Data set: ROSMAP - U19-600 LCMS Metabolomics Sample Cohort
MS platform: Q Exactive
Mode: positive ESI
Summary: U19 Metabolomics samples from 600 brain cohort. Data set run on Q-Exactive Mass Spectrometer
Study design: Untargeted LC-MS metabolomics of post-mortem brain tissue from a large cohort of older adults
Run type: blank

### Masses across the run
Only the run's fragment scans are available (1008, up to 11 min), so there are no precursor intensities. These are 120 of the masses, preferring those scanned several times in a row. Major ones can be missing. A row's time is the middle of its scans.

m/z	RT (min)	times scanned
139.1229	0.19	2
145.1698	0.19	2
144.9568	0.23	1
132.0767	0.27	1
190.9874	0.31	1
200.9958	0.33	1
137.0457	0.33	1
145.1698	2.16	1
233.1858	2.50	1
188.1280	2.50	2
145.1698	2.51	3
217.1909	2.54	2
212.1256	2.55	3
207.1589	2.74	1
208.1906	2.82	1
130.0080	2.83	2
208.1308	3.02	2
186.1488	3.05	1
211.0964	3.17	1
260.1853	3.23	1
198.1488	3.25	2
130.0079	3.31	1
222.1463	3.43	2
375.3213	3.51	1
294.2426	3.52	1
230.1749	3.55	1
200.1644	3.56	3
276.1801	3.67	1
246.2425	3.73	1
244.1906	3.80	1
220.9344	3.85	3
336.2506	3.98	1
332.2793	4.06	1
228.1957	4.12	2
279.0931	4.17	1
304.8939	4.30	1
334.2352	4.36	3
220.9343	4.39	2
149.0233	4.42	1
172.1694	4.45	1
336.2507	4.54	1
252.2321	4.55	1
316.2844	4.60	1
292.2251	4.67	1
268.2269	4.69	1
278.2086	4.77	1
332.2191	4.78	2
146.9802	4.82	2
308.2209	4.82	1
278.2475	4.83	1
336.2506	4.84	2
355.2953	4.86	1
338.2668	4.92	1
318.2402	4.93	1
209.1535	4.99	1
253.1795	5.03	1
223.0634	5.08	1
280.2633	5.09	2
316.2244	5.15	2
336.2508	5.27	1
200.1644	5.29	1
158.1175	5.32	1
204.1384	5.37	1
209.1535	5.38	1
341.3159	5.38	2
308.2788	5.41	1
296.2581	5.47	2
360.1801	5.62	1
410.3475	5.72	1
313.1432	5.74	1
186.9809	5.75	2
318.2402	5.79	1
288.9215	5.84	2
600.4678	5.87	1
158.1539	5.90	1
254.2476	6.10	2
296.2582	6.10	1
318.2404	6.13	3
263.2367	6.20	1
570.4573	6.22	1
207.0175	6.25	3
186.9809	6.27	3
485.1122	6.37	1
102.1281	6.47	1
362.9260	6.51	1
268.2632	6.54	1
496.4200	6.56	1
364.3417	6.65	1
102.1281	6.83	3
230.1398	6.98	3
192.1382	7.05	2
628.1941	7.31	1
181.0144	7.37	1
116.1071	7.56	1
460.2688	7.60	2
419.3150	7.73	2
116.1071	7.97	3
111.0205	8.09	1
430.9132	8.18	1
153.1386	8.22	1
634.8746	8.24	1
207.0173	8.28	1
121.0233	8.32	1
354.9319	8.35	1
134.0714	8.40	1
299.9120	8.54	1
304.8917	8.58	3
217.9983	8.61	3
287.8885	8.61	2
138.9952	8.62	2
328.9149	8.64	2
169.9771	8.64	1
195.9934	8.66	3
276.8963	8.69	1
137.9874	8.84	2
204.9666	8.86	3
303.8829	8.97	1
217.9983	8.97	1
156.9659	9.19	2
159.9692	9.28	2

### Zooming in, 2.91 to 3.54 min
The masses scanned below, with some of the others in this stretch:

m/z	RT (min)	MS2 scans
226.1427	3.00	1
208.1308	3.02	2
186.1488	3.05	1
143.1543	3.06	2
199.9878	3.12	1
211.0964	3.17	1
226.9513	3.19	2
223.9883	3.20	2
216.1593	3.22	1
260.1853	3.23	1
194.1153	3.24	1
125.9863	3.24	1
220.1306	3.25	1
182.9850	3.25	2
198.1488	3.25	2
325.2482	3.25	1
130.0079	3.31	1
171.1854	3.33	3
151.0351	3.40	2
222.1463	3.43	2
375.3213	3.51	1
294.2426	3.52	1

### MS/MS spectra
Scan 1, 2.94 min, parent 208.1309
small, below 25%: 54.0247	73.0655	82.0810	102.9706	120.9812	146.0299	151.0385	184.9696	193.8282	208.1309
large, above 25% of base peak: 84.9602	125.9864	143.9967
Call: Ion formula C10H19NNaO2+; adduct and structure open. Another ion of the same compound would help confirm this. Some main peaks are unassigned, so the spectrum may be mixed.

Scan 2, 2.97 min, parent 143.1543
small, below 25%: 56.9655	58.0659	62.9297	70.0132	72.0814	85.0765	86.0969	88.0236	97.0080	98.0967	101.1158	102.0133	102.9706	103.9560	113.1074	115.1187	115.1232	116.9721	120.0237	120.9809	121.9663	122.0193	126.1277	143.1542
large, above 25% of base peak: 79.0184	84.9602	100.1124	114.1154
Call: C8H19N2+; most likely C8H18N2 as [M+H]+. No structure assigned.
Peak assignments:
m/z 143.1542 precursor
m/z 100.1124 C6H14N+ loss of C2H5N
m/z 85.0765 C4H9N2+ loss of C4H10
m/z 72.0814 C4H10N+ loss of C4H9N

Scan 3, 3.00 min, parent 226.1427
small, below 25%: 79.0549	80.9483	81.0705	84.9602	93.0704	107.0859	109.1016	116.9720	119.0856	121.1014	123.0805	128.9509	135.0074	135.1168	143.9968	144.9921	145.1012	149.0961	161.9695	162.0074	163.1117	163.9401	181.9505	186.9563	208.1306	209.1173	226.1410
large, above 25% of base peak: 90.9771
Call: No confident match or formula.

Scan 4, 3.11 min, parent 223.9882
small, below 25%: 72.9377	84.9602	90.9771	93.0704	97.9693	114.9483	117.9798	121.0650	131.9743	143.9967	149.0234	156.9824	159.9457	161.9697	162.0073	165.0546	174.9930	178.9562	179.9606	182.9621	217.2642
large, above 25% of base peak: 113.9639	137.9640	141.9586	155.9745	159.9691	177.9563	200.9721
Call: Reads as inorganic or metal-containing ion.

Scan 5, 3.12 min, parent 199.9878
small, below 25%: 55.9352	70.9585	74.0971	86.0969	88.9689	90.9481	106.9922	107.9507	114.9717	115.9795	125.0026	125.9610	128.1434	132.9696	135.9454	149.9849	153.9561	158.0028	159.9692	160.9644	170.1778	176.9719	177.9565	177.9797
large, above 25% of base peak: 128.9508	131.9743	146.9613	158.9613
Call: Reads as inorganic or metal-containing ion.

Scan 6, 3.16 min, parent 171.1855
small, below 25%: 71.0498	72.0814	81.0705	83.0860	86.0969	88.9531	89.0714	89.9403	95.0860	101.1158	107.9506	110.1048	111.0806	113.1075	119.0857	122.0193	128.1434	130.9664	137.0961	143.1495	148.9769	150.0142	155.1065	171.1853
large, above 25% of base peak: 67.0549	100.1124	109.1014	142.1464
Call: C10H23N2+; most likely C10H22N2 as [M+H]+. No structure assigned.
Peak assignments:
m/z 171.1853 precursor
m/z 128.1434 C8H18N+ loss of C2H5N
m/z 113.1075 C6H13N2+ loss of C4H10
m/z 100.1124 C6H14N+ loss of C4H9N
m/z 86.0969 C5H12N+ loss of C5H11N
m/z 83.0860 C6H11+ loss of C4H12N2
m/z 72.0814 C4H10N+ loss of C6H13N
m/z 67.0549 C5H7+

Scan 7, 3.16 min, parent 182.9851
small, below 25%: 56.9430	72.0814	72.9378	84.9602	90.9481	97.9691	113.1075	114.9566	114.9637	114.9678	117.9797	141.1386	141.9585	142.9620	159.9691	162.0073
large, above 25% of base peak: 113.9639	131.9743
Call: Reads as inorganic or metal-containing ion.

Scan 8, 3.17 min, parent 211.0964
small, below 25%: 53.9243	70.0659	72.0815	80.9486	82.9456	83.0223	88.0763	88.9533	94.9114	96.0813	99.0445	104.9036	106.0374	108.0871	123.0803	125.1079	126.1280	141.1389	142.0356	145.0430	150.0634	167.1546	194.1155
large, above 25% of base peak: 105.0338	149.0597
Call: C11H15O4+; most likely C11H14O4 as [M+H]+. No structure assigned. This scan alone may not settle the call.
Structure candidates for C11H14O4 [M+H]+, most likely first:
2-(2-Hydroxyethoxy)ethyl benzoate, O=C(OCCOCCO)c1ccccc1, p=0.34
2-(methoxymethoxy)ethyl benzoate, COCOCCOC(=O)c1ccccc1, p=0.15
none of these, p=0.51
Peak assignments:
m/z 149.0597 C9H9O2+ loss of C2H6O2
m/z 105.0338 C7H5O+ loss of C4H10O3

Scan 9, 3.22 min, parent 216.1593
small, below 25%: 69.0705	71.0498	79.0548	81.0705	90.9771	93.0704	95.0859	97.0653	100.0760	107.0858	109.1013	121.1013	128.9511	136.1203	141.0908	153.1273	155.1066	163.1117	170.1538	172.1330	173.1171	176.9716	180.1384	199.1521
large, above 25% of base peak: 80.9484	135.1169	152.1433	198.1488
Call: C11H22NO3+; most likely C11H21NO3 as [M+H]+. No structure assigned.
Structure candidates for C11H21NO3 [M+H]+, most likely first:
11-amino-11-oxoundecanoic acid, NC(=O)CCCCCCCCCC(=O)O (in silico), p=0.17
none of these, p=0.83
Peak assignments:
m/z 198.1488 C11H20NO2+ loss of H2O
m/z 180.1384 C11H18NO+ loss of 2 H2O
m/z 173.1171 C9H17O3+ loss of C2H5N
m/z 172.1330 C9H18NO2+ loss of C2H4O
m/z 170.1538 C10H20NO+ loss of CH2O2
m/z 163.1117 C11H15O+ loss of 2 H2O + NH3
m/z 155.1066 C9H15O2+ loss of C2H7NO
m/z 153.1273 C10H17O+ loss of CH5NO2
m/z 152.1433 C10H18N+ loss of CH2O2 + H2O
m/z 141.0908 C8H13O2+ loss of C3H9NO
m/z 135.1169 C10H15+
m/z 121.1013 C9H13+
m/z 109.1013 C8H13+ loss of C3H9NO3
m/z 107.0858 C8H11+
m/z 100.0760 C5H10NO+ loss of C6H12O2
m/z 97.0653 C6H9O+ loss of C5H13NO2
m/z 95.0859 C7H11+ loss of C4H11NO3
m/z 93.0704 C7H9+
m/z 81.0705 C6H9+ loss of C5H13NO3
m/z 79.0548 C6H7+
m/z 71.0498 C4H7O+ loss of C7H15NO2
m/z 69.0705 C5H9+ loss of C6H13NO3

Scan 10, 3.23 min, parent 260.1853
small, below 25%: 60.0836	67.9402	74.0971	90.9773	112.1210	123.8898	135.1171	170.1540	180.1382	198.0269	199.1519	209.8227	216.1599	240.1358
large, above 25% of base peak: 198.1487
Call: Ion formula probably C13H26NO4+.
Peak assignments:
m/z 216.1599 C11H22NO3+ loss of C2H4O
m/z 198.1487 C11H20NO2+ loss of C2H6O2
m/z 180.1382 C11H18NO+
m/z 170.1540 C10H20NO+ loss of C3H6O3
m/z 135.1171 C10H15+
m/z 74.0971 C4H12N+ loss of C9H14O4

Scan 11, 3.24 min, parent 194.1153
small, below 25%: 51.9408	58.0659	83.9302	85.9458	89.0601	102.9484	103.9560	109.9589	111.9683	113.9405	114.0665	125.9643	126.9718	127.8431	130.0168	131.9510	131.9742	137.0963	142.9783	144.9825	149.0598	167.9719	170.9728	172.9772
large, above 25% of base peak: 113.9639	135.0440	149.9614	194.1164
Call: Reads as inorganic or metal-containing ion. This scan alone may not settle the call.

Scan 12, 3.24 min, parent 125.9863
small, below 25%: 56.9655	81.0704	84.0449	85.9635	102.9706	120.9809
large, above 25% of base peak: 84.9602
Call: Reads as calcium adduct ion (CaC3H4NO2+).

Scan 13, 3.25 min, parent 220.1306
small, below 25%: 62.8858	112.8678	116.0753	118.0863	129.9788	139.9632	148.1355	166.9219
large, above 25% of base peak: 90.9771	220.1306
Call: Reads as inorganic or metal-containing ion. This scan alone may not settle the call.

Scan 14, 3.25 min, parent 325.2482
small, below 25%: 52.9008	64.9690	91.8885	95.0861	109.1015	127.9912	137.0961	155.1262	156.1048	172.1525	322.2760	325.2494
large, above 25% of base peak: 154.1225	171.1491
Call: C18H33N2O3+; most likely C18H32N2O3 as [M+H]+. No structure assigned.
Peak assignments:
m/z 325.2494 precursor
m/z 171.1491 C9H19N2O+ loss of C9H14O2
m/z 154.1225 C9H16NO+ loss of C9H17NO2
m/z 109.1015 C8H13+

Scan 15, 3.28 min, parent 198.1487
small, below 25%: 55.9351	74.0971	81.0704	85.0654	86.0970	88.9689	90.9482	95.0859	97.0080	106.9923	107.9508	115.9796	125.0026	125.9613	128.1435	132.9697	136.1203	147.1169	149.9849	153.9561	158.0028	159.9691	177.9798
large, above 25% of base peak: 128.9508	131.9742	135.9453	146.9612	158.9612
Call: Ion formula probably C11H20NO2+. This scan alone may not settle the call. Some main peaks are unassigned, so the spectrum may be mixed.

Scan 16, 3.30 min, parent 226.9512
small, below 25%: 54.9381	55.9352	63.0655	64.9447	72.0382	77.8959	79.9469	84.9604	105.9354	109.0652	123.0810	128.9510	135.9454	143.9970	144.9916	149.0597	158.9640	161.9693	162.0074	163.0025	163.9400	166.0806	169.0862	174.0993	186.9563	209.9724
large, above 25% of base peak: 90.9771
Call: Reads as salt cluster ion.

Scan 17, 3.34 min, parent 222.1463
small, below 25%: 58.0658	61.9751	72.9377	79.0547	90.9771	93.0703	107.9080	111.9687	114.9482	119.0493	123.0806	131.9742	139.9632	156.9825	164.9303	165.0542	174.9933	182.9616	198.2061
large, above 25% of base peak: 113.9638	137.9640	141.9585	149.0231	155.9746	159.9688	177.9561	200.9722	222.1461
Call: Ion formula C11H21NNaO2+; adduct and structure open. Another ion of the same compound would help confirm this. Some main peaks are unassigned, so the spectrum may be mixed.

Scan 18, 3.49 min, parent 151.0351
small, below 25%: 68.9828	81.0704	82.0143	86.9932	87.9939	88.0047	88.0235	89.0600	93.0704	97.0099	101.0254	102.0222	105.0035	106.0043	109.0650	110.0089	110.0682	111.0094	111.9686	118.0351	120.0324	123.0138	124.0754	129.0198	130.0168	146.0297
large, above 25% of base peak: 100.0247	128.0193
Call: Reads as magnesium adduct ion (MgC5H7N2O2+).

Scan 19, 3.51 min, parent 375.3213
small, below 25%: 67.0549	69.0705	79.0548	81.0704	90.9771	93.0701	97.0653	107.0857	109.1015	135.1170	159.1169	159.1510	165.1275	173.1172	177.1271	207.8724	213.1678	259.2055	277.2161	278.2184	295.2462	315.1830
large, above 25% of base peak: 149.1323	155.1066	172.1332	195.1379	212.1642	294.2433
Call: Candidate ion formulas, none certain: C20H43N2O4+, score 0.42.

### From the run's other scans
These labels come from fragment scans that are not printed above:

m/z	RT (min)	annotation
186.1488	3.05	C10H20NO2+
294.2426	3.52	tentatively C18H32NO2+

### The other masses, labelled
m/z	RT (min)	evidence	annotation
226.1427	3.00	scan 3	unlabelled
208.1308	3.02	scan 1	probably C10H19NNaO2+ (the spectrum may be mixed)
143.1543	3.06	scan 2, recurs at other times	probably C8H18N2 [M+H]+ (perhaps background, or a peak's tail)
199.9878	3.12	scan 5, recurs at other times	probably an inorganic or metal-containing ion (perhaps background, or a peak's tail)
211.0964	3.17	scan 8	probably C11H14O4 [M+H]+
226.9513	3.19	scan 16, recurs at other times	probably a salt cluster ion (perhaps background, or a peak's tail)
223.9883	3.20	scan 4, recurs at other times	probably an inorganic or metal-containing ion (perhaps background, or a peak's tail)
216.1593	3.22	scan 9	probably C11H21NO3 [M+H]+
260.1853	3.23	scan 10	tentatively C13H26NO4+
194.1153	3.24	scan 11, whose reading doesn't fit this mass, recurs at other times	unlabelled (perhaps background, or a peak's tail)
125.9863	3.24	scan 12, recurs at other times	probably a calcium adduct ion (perhaps background, or a peak's tail)
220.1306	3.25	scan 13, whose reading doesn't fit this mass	unlabelled
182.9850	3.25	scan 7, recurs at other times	probably an inorganic or metal-containing ion (perhaps background, or a peak's tail)
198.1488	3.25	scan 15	tentatively C11H20NO2+ (the spectrum may be mixed)
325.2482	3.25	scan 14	probably C18H32N2O3 [M+H]+
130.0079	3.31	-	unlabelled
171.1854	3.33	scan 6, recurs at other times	probably C10H22N2 [M+H]+ (perhaps background, or a peak's tail)
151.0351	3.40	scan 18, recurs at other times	probably a magnesium adduct ion (perhaps background, or a peak's tail)
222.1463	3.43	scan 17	probably C11H21NNaO2+ (the spectrum may be mixed)
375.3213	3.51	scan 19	unlabelled